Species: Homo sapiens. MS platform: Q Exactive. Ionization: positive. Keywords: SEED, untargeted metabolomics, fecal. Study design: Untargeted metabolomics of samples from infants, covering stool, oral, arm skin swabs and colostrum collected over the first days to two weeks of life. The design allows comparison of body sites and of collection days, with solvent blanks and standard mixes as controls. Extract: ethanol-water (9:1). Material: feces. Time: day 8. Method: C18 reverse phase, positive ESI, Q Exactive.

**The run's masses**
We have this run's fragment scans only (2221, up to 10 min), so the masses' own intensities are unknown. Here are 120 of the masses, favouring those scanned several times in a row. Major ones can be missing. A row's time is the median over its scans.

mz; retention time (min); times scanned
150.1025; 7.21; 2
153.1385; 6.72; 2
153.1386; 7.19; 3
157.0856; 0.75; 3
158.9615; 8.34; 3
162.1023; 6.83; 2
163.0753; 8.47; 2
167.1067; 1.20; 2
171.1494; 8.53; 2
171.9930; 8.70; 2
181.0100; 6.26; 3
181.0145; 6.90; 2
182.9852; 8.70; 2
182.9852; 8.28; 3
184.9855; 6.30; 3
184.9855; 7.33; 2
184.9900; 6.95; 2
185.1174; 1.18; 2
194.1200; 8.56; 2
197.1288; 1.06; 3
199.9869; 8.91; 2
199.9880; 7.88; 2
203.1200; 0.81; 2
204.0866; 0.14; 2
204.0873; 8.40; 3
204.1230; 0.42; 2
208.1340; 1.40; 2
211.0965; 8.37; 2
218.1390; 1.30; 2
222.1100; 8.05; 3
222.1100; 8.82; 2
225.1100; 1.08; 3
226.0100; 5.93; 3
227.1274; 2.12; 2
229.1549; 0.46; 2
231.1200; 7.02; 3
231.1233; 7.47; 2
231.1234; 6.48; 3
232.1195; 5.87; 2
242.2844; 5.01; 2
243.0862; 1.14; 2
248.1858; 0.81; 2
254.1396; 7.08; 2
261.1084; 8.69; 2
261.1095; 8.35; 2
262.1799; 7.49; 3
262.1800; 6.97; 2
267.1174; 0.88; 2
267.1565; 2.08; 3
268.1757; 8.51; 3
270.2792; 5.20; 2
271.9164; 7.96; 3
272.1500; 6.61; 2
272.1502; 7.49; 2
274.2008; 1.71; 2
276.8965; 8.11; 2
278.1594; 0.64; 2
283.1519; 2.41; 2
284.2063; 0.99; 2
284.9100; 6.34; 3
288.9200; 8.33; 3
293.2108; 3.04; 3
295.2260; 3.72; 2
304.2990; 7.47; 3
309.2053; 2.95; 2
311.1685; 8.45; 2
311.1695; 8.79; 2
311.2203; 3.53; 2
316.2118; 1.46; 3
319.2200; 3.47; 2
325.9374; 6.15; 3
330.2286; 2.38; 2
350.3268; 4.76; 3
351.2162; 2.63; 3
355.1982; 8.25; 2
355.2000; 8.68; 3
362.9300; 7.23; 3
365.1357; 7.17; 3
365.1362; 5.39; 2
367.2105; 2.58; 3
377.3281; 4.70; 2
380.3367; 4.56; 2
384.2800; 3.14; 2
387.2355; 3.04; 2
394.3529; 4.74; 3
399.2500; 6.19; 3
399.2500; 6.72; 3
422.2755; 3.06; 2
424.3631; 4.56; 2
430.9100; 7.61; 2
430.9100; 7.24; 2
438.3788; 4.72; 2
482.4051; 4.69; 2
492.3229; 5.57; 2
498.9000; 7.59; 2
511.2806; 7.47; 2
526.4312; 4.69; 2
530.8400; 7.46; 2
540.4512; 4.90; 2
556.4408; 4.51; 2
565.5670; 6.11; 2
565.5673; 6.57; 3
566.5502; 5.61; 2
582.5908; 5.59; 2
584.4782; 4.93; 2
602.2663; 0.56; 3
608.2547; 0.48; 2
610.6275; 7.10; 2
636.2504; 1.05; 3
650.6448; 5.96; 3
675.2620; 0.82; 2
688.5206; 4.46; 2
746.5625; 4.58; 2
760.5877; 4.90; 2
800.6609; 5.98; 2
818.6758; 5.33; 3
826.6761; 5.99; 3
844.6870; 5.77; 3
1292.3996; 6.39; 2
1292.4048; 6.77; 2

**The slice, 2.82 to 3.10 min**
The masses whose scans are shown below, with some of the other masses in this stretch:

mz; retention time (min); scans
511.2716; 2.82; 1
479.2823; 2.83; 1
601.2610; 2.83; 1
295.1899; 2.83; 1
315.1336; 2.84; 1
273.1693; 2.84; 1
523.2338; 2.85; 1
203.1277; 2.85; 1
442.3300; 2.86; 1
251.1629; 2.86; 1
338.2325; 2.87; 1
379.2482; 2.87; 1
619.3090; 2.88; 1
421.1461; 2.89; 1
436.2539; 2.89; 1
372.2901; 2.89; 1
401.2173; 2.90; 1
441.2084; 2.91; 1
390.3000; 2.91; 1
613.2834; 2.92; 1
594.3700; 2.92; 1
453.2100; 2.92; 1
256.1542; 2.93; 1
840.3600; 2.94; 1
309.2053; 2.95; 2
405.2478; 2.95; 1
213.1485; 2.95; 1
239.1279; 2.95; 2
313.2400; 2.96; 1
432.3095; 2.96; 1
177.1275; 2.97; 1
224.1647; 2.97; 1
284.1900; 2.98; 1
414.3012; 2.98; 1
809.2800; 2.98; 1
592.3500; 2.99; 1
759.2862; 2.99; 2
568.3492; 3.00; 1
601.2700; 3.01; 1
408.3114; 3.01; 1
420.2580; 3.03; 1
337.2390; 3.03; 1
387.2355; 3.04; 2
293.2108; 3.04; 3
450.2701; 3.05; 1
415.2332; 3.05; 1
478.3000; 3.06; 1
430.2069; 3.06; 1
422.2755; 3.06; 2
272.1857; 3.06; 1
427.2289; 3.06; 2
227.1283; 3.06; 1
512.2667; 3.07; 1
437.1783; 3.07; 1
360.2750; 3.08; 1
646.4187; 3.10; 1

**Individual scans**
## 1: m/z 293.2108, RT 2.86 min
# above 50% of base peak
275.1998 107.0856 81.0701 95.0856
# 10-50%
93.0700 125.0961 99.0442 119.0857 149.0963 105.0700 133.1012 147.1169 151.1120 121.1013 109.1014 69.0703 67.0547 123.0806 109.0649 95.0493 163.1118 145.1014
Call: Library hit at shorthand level: FA 18:2;O3 | C18H32O5 | [M+H-2H2O]+.
Annotated peaks: 67.0547: C5H7+ | 69.0703: C5H9+ | 81.0701: C6H9+ | 93.0700: C7H9+ | 95.0493: C6H7O+ | 95.0856: C7H11+ | 105.0700: C8H9+ | 107.0856: C8H11+ | 109.0649: C7H9O+ | 109.1014: C8H13+ | 119.0857: C9H11+ | 121.1013: C9H13+ | 123.0806: C8H11O+ | 125.0961: C8H13O+ | 133.1012: C10H13+ | 145.1014: C11H13+ | 147.1169: C11H15+ | 149.0963: C10H13O+ | 151.1120: C10H15O+ | 163.1118: C11H15O+ | 275.1998: C18H27O2+ (H2O lost)

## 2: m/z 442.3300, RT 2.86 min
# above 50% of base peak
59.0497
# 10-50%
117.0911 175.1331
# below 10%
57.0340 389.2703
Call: Fragments with one fitting formula: 59.0497 C3H7O+, 57.0340 C3H5O+. Tentative formulas, best first: C28H44NO3+, score 0.37. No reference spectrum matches.

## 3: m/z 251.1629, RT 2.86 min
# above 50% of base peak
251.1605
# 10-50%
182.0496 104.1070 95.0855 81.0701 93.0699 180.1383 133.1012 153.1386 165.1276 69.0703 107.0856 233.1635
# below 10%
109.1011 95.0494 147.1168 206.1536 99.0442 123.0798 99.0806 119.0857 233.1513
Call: Neutral losses: H2O to 233.1513. Fragments with one fitting formula: 147.1168 C11H15+, 133.1012 C10H13+, 119.0857 C9H11+, 109.1011 C8H13+, 107.0856 C8H11+, 104.1070 C5H14NO+, 95.0855 C7H11+, 93.0699 C7H9+, 81.0701 C6H9+, 69.0703 C5H9+. Commonly read as 104.1070 (choline), though other structures fit. No confident formula. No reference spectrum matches.

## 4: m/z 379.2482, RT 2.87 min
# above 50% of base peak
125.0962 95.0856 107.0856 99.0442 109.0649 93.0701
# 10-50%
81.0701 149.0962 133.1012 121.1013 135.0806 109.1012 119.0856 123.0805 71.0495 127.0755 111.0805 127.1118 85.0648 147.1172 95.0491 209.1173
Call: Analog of 5-(1,2,4a,5-tetramethyl-7-oxo-3,4,8,8a-tetrahydro-2H-naphthalen-1-yl)-3-methylpentanoic acid (CC1=CC(=O)CC2C1(C)CCC(C)C2(C)CCC(C)CC(=O)O); mass difference +58.0055, +C2H2O2. That gives C22H34O5 ([M+H]+). The link is tentative.
Annotated peaks: 81.0701: C6H9+ | 85.0648: C5H9O+ | 93.0701: C7H9+ | 95.0491: C6H7O+ | 95.0856: C7H11+ | 99.0442: C5H7O2+ | 107.0856: C8H11+ | 109.0649: C7H9O+ | 109.1012: C8H13+ | 111.0805: C7H11O+ | 119.0856: C9H11+ | 121.1013: C9H13+ | 123.0805: C8H11O+ | 127.0755: C7H11O2+ | 133.1012: C10H13+ | 135.0806: C9H11O+ | 147.1172: C11H15+ | 149.0962: C10H13O+ | 209.1173: C12H17O3+

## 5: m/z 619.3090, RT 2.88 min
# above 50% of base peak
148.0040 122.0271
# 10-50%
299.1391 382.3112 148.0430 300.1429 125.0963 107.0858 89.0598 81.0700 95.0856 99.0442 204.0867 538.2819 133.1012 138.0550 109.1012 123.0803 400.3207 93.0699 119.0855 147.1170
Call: Ion formula probably C33H47O11+. This spectrum alone may not be enough to confirm it.
Annotated peaks: 81.0700: C6H9+ | 89.0598: C4H9O2+ | 93.0699: C7H9+ | 95.0856: C7H11+ | 99.0442: C5H7O2+ | 107.0858: C8H11+ | 109.1012: C8H13+ | 119.0855: C9H11+ | 123.0803: C8H11O+ | 125.0963: C8H13O+ | 133.1012: C10H13+ | 147.1170: C11H15+

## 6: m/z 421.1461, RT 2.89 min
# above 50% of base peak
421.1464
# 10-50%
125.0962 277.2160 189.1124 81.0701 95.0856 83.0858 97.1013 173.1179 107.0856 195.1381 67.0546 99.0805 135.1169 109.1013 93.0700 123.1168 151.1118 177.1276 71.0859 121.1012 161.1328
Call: Ion formula probably C19H26NaO9+. Another ion of the same compound would help confirm this.
Annotated peaks: 67.0546: C5H7+ | 71.0859: C5H11+ | 81.0701: C6H9+ | 83.0858: C6H11+ | 93.0700: C7H9+ | 95.0856: C7H11+ | 97.1013: C7H13+ | 99.0805: C6H11O+ | 107.0856: C8H11+ | 109.1013: C8H13+ | 121.1012: C9H13+ | 123.1168: C9H15+ | 125.0962: C8H13O+ | 135.1169: C10H15+ | 151.1118: C10H15O+ | 161.1328: C12H17+ | 173.1179: C9H17O3+ | 177.1276: C12H17O+ | 189.1124: C9H17O4+ | 195.1381: C12H19O2+ | 421.1464: C19H26NaO9+ (precursor)

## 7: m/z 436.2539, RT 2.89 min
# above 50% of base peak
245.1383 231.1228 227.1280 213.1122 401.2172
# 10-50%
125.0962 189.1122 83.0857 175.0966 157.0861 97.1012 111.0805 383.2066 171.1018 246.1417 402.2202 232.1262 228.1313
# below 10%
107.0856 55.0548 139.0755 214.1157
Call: Ion formula probably C20H38NO9+.
Annotated peaks: 55.0548: C4H7+ | 83.0857: C6H11+ | 97.1012: C7H13+ | 107.0856: C8H11+ | 111.0805: C7H11O+ | 125.0962: C8H13O+ | 139.0755: C8H11O2+ | 157.0861: C8H13O3+ | 171.1018: C9H15O3+ | 175.0966: C8H15O4+ | 189.1122: C9H17O4+ | 213.1122: C11H17O4+ | 227.1280: C12H19O4+ | 231.1228: C11H19O5+ | 245.1383: C12H21O5+ | 383.2066: C20H31O7+ (2 H2O + NH3 lost) | 401.2172: C20H33O8+ (H2O + NH3 lost)

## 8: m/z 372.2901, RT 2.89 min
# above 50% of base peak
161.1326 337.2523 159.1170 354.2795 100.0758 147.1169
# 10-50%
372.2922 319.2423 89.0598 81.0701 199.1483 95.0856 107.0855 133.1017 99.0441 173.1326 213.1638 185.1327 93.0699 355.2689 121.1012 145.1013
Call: Level 3: related to the [M+H-2H2O]+ ion of Muricholic acid, CC(CCC(=O)O)C1CCC2C3C(O)C(O)C4CC(O)CCC4(C)C3CCC12C, with +HN -O (-0.9840 Da). That gives C24H38NO2+. Probably O replaced by NH (such as acid to amide); the site is not known. The formula is firmer than the structure.
Annotated peaks: 81.0701: C6H9+ | 93.0699: C7H9+ | 95.0856: C7H11+ | 99.0441: C5H7O2+ | 100.0758: C5H10NO+ | 107.0855: C8H11+ | 121.1012: C9H13+ | 133.1017: C10H13+ | 145.1013: C11H13+ | 147.1169: C11H15+ | 159.1170: C12H15+ | 161.1326: C12H17+ | 173.1326: C13H17+ | 185.1327: C14H17+ | 199.1483: C15H19+ | 213.1638: C16H21+ | 319.2423: C24H31+ (2 H2O + NH3 lost) | 337.2523: C24H33O+ (H2O + NH3 lost) | 354.2795: C24H36NO+ (H2O lost) | 372.2922: C24H38NO2+ (precursor)

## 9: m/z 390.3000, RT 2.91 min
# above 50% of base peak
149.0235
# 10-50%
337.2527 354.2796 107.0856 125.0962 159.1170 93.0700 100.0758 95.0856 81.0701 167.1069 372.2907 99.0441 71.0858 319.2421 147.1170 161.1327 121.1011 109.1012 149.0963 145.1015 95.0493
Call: Composition C24H40NO3+; not identified further. Likely class: Steroids and steroid derivatives.
Annotated peaks: 71.0858: C5H11+ | 81.0701: C6H9+ | 93.0700: C7H9+ | 95.0493: C6H7O+ | 95.0856: C7H11+ | 99.0441: C5H7O2+ | 100.0758: C5H10NO+ | 107.0856: C8H11+ | 109.1012: C8H13+ | 121.1011: C9H13+ | 125.0962: C8H13O+ | 145.1015: C11H13+ | 147.1170: C11H15+ | 149.0235: C8H5O3+ | 149.0963: C10H13O+ | 159.1170: C12H15+ | 161.1327: C12H17+ | 167.1069: C10H15O2+ | 319.2421: C24H31+ | 337.2527: C24H33O+ (2 H2O + NH3 lost) | 354.2796: C24H36NO+ (2 H2O lost) | 372.2907: C24H38NO2+ (H2O lost)

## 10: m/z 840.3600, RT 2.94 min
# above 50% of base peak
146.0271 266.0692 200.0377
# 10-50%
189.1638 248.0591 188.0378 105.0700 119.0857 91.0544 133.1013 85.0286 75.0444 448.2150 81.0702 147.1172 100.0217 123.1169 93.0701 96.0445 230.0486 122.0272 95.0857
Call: Fragments with one fitting formula: 147.1172 C11H15+, 133.1013 C10H13+, 123.1169 C9H15+, 119.0857 C9H11+, 105.0700 C8H9+, 95.0857 C7H11+, 93.0701 C7H9+, 91.0544 C7H7+, 85.0286 C4H5O2+, 81.0702 C6H9+, 75.0444 C3H7O2+. Commonly read as 91.0544 (benzyl or tropylium), though other structures fit. No confident formula. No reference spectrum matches.

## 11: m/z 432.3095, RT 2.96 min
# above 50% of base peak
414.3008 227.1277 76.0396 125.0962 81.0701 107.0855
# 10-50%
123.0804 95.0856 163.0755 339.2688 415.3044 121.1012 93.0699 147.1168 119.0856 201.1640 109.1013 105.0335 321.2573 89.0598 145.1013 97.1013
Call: Composition C26H42NO4+; not identified further.
Annotated peaks: 76.0396: C2H6NO2+ | 81.0701: C6H9+ | 93.0699: C7H9+ | 95.0856: C7H11+ | 97.1013: C7H13+ | 105.0335: C7H5O+ | 107.0855: C8H11+ | 109.1013: C8H13+ | 119.0856: C9H11+ | 121.1012: C9H13+ | 123.0804: C8H11O+ | 125.0962: C8H13O+ | 145.1013: C11H13+ | 147.1168: C11H15+ | 163.0755: C10H11O2+ | 201.1640: C15H21+ | 227.1277: C12H19O4+ | 321.2573: C24H33+ | 339.2688: C24H35O+ (C2H7NO3 lost) | 414.3008: C26H40NO3+ (H2O lost)

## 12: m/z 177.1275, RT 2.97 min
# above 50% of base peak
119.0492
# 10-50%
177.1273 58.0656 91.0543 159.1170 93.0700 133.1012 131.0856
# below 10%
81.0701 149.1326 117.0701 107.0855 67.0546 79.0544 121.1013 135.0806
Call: Composition C12H17O+; not identified further.
Annotated peaks: 67.0546: C5H7+ | 79.0544: C6H7+ (C6H10O lost) | 81.0701: C6H9+ (C6H8O lost) | 91.0543: C7H7+ (C5H10O lost) | 93.0700: C7H9+ (C5H8O lost) | 107.0855: C8H11+ (C4H6O lost) | 117.0701: C9H9+ (C3H8O lost) | 119.0492: C8H7O+ (C4H10 lost) | 121.1013: C9H13+ (C3H4O lost) | 131.0856: C10H11+ (C2H6O lost) | 133.1012: C10H13+ (C2H4O lost) | 135.0806: C9H11O+ (C3H6 lost) | 149.1326: C11H17+ (CO lost) | 159.1170: C12H15+ (H2O lost) | 177.1273: C12H17O+ (precursor)

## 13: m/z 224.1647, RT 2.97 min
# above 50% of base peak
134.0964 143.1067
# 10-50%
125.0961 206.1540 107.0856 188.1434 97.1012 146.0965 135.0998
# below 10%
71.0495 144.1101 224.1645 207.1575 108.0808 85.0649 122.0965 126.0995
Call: Composition C13H22NO2+; not identified further.
Annotated peaks: 71.0495: C4H7O+ | 85.0649: C5H9O+ | 97.1012: C7H13+ | 107.0856: C8H11+ | 108.0808: C7H10N+ | 122.0965: C8H12N+ | 125.0961: C8H13O+ (C5H9NO lost) | 134.0964: C9H12N+ (C4H10O2 lost) | 143.1067: C8H15O2+ (C5H7N lost) | 146.0965: C10H12N+ | 188.1434: C13H18N+ (2 H2O lost) | 206.1540: C13H20NO+ (H2O lost) | 224.1645: C13H22NO2+ (precursor)

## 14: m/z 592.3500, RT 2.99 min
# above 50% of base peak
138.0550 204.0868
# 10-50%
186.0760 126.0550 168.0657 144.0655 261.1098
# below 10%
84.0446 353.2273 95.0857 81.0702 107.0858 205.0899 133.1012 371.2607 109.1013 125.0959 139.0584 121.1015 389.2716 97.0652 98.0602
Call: Likely formula C32H49NO9 ([M+H]+, ion C32H50NO9+).
Annotated peaks: 81.0702: C6H9+ | 84.0446: C4H6NO+ | 95.0857: C7H11+ | 97.0652: C6H9O+ | 98.0602: C5H8NO+ | 107.0858: C8H11+ | 109.1013: C8H13+ | 121.1015: C9H13+ | 125.0959: C8H13O+ | 126.0550: C6H8NO2+ | 133.1012: C10H13+ | 138.0550: C7H8NO2+ | 144.0655: C6H10NO3+ | 168.0657: C8H10NO3+ | 186.0760: C8H12NO4+ | 204.0868: C8H14NO5+ | 371.2607: C24H35O3+ | 389.2716: C24H37O4+

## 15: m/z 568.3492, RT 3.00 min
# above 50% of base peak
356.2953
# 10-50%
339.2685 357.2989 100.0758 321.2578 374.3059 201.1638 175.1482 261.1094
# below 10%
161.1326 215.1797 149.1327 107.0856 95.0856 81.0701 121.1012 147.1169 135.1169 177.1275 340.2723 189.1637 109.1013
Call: Likely formula C30H49NO9 ([M+H]+, ion C30H50NO9+).
Possible structures for C30H49NO9 [M+H]+ (probability): CC(CCC(N)=O)C1CCC2C3C(O)CC4CC(OC5OC(C(=O)O)C(O)C(O)C5O)CCC4(C)C3CCC12C (in silico) (0.17) | something else (0.83)
Annotated peaks: 81.0701: C6H9+ | 95.0856: C7H11+ | 100.0758: C5H10NO+ | 107.0856: C8H11+ | 109.1013: C8H13+ | 121.1012: C9H13+ | 135.1169: C10H15+ | 147.1169: C11H15+ | 149.1327: C11H17+ | 161.1326: C12H17+ | 175.1482: C13H19+ | 177.1275: C12H17O+ | 189.1637: C14H21+ | 201.1638: C15H21+ | 215.1797: C16H23+ | 339.2685: C24H35O+ | 356.2953: C24H38NO+ | 374.3059: C24H40NO2+

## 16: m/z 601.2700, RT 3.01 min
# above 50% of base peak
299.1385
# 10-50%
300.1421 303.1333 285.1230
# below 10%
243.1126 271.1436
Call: Composition C33H37N4O7+; not identified further.
Annotated peaks: 243.1126: C14H15N2O2+ | 271.1436: C16H19N2O2+ | 285.1230: C16H17N2O3+ | 299.1385: C17H19N2O3+ | 303.1333: C16H19N2O4+

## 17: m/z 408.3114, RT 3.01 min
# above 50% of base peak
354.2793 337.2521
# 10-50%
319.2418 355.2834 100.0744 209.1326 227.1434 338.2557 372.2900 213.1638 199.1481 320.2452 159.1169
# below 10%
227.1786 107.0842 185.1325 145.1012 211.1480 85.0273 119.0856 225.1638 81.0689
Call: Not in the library, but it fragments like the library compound (CC(CCC(=O)OCCN)C1CCC2C3C(O)CC4CC(O)CCC4(C)C3CC(O)C12C) offset by -44.0262 = -C2H4O. So [M+H]+ of C24H41NO4. The link is tentative.
Annotated peaks: 119.0856: C9H11+ | 159.1169: C12H15+ | 185.1325: C14H17+ | 199.1481: C15H19+ | 209.1326: C16H17+ | 211.1480: C16H19+ | 213.1638: C16H21+ | 319.2418: C24H31+ | 337.2521: C24H33O+ | 354.2793: C24H36NO+ (3 H2O lost) | 372.2900: C24H38NO2+ (2 H2O lost)

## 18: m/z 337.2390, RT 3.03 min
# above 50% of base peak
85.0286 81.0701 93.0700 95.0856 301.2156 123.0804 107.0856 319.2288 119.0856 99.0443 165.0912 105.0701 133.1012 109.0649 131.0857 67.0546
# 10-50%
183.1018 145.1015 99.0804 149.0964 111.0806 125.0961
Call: Composition C20H33O4+; not identified further.
Annotated peaks: 67.0546: C5H7+ | 81.0701: C6H9+ | 85.0286: C4H5O2+ | 93.0700: C7H9+ | 95.0856: C7H11+ | 99.0443: C5H7O2+ | 99.0804: C6H11O+ | 105.0701: C8H9+ | 107.0856: C8H11+ | 109.0649: C7H9O+ | 111.0806: C7H11O+ | 119.0856: C9H11+ | 123.0804: C8H11O+ | 125.0961: C8H13O+ | 131.0857: C10H11+ | 133.1012: C10H13+ | 145.1015: C11H13+ | 149.0964: C10H13O+ | 165.0912: C10H13O2+ | 183.1018: C10H15O3+ | 301.2156: C20H29O2+ (2 H2O lost) | 319.2288: C20H31O3+ (H2O lost)

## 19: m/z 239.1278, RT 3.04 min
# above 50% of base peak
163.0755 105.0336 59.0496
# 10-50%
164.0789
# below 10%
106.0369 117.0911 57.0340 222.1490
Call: Likely formula C13H18O4 ([M+H]+, ion C13H19O4+).
Possible structures for C13H18O4 [M+H]+ (probability): 1-(2-hydroxypropoxy)propan-2-yl benzoate, CC(O)COCC(C)OC(=O)c1ccccc1 (0.10) | something else (0.90)
Annotated peaks: 57.0340: C3H5O+ | 59.0496: C3H7O+ | 105.0336: C7H5O+ | 117.0911: C6H13O2+ | 163.0755: C10H11O2+ (C3H8O2 lost)

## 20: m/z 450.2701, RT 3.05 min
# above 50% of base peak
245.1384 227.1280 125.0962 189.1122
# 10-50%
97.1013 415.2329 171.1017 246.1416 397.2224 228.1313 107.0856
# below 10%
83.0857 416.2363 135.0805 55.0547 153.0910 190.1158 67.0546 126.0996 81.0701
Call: Ion formula probably C21H40NO9+.
Annotated peaks: 55.0547: C4H7+ | 67.0546: C5H7+ | 81.0701: C6H9+ | 83.0857: C6H11+ | 97.1013: C7H13+ | 107.0856: C8H11+ | 125.0962: C8H13O+ | 135.0805: C9H11O+ | 153.0910: C9H13O2+ | 171.1017: C9H15O3+ | 189.1122: C9H17O4+ | 227.1280: C12H19O4+ | 245.1384: C12H21O5+ | 397.2224: C21H33O7+ (2 H2O + NH3 lost) | 415.2329: C21H35O8+ (H2O + NH3 lost)

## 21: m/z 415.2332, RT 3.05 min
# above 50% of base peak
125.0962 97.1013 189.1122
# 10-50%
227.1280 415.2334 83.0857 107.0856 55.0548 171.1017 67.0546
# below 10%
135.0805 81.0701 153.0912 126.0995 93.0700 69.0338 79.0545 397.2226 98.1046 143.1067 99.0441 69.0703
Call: Composition C21H35O8+; not identified further.
Annotated peaks: 55.0548: C4H7+ | 67.0546: C5H7+ | 69.0338: C4H5O+ | 69.0703: C5H9+ | 79.0545: C6H7+ | 81.0701: C6H9+ | 83.0857: C6H11+ | 93.0700: C7H9+ | 97.1013: C7H13+ | 99.0441: C5H7O2+ | 107.0856: C8H11+ | 125.0962: C8H13O+ | 135.0805: C9H11O+ | 143.1067: C8H15O2+ | 153.0912: C9H13O2+ | 171.1017: C9H15O3+ | 189.1122: C9H17O4+ | 227.1280: C12H19O4+ | 397.2226: C21H33O7+ (H2O lost) | 415.2334: C21H35O8+ (precursor)

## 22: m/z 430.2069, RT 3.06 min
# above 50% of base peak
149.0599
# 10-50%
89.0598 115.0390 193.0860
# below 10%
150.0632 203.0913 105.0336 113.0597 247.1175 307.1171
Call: Likely formula C20H28O9 ([M+NH4]+, ion C20H32NO9+).
Possible structures for C20H28O9 [M+NH4]+ (probability): O=C(CCCC(=O)OCCOCCOC(=O)c1ccccc1)OCCOCCO (in silico) (0.13) | something else (0.87)
Annotated peaks: 89.0598: C4H9O2+ | 105.0336: C7H5O+ | 113.0597: C6H9O2+ | 115.0390: C5H7O3+ | 149.0599: C9H9O2+ | 193.0860: C11H13O3+ | 203.0913: C9H15O5+ | 247.1175: C11H19O6+

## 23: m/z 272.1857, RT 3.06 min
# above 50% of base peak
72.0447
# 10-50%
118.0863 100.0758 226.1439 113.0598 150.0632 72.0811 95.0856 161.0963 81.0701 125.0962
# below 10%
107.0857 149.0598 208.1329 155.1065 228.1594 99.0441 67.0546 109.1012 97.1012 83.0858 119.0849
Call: Composition C14H26NO4+; not identified further.
Annotated peaks: 67.0546: C5H7+ | 72.0447: C3H6NO+ | 72.0811: C4H10N+ | 81.0701: C6H9+ | 83.0858: C6H11+ | 95.0856: C7H11+ | 97.1012: C7H13+ | 99.0441: C5H7O2+ | 100.0758: C5H10NO+ | 107.0857: C8H11+ | 109.1012: C8H13+ | 113.0598: C6H9O2+ | 118.0863: C5H12NO2+ | 119.0849: C9H11+ | 125.0962: C8H13O+ | 149.0598: C9H9O2+ | 155.1065: C9H15O2+ | 161.0963: C11H13O+ | 208.1329: C12H18NO2+ | 226.1439: C12H20NO3+ (C2H6O lost) | 228.1594: C12H22NO3+ (C2H4O lost)

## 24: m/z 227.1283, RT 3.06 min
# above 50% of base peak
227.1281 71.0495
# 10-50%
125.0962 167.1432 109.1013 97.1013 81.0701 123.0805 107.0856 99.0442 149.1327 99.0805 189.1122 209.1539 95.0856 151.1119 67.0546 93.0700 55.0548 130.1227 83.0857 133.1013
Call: Composition C12H19O4+; not identified further. May be an in-source fragment.
Annotated peaks: 55.0548: C4H7+ | 67.0546: C5H7+ | 71.0495: C4H7O+ | 81.0701: C6H9+ | 83.0857: C6H11+ | 93.0700: C7H9+ | 95.0856: C7H11+ | 97.1013: C7H13+ | 99.0442: C5H7O2+ | 99.0805: C6H11O+ | 107.0856: C8H11+ | 109.1013: C8H13+ | 123.0805: C8H11O+ | 125.0962: C8H13O+ | 133.1013: C10H13+ (C2H6O4 lost) | 149.1327: C11H17+ (CH2O4 lost) | 151.1119: C10H15O+ (C2H4O3 lost) | 189.1122: C9H17O4+ (C3H2 lost) | 227.1281: C12H19O4+ (precursor)

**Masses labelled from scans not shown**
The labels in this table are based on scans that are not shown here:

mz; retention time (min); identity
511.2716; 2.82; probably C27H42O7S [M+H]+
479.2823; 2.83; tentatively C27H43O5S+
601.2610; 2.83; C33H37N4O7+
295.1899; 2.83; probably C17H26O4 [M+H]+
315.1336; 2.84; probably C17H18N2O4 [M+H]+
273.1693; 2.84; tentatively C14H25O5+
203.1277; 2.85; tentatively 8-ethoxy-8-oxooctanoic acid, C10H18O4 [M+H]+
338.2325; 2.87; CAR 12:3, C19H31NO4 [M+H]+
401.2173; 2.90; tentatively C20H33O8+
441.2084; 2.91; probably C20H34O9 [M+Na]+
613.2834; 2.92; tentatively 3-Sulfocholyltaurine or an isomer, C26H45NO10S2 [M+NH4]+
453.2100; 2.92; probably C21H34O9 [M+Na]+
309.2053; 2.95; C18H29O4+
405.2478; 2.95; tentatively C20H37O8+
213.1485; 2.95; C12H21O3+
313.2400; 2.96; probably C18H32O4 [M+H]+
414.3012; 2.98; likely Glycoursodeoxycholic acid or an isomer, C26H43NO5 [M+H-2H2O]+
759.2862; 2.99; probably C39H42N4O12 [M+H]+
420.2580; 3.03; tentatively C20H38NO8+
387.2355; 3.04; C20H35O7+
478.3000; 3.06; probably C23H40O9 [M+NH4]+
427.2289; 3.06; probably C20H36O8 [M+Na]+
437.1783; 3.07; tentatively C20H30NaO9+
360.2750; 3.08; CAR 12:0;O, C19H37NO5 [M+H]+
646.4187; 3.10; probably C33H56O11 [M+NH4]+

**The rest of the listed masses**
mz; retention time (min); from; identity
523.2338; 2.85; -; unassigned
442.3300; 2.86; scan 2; unassigned
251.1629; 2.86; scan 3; unassigned
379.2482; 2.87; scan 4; probably C22H34O5 [M+H]+
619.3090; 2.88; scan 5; tentatively C33H47O11+
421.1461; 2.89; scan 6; tentatively C19H26NaO9+
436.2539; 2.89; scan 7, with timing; probably [M+NH4]+ of the molecule that gives 441.2084 (C20H34O9)
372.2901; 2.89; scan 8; C24H38NO2+
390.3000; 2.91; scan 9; C24H40NO3+
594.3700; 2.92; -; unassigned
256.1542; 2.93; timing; probably [M+NH4]+ of the molecule that gives 239.1279 (C13H18O4)
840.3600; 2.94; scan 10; unassigned
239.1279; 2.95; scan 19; probably C13H18O4 [M+H]+
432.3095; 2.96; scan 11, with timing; probably [M+H-H2O]+ of the molecule that gives 414.3012 (likely Glycoursodeoxycholic acid or an isomer)
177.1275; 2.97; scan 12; C12H17O+
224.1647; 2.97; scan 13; C13H22NO2+
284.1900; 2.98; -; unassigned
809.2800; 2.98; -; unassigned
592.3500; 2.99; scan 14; probably C32H49NO9 [M+H]+
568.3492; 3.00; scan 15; probably C30H49NO9 [M+H]+
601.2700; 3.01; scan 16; C33H37N4O7+
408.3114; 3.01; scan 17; probably C24H41NO4 [M+H]+
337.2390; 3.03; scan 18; C20H33O4+
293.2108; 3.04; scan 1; putatively FA 18:2;O3, C18H32O5 [M+H-2H2O]+
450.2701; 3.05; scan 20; tentatively C21H40NO9+
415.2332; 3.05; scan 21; C21H35O8+
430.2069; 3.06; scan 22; probably C20H28O9 [M+NH4]+
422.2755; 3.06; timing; probably [M+NH4]+ of the molecule that gives 427.2289 (C20H36O8)
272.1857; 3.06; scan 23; C14H26NO4+
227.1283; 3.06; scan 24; C12H19O4+
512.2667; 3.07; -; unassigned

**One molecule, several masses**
- At 2.91 min, 2 masses probably come from one molecule, C20H34O9: 441.2084 [M+Na]+ and 436.2539 [M+NH4]+.
- At 2.95 min, 2 masses probably come from one molecule, C13H18O4: 239.1279 [M+H]+ and 256.1542 [M+NH4]+.
- At 2.98 min, 2 masses probably come from one molecule, likely Glycoursodeoxycholic acid or an isomer (C26H43NO5): 414.3012 [M+H-2H2O]+ and 432.3095 [M+H-H2O]+.
- At 3.06 min, 2 masses probably come from one molecule, C20H36O8: 427.2289 [M+Na]+ and 422.2755 [M+NH4]+.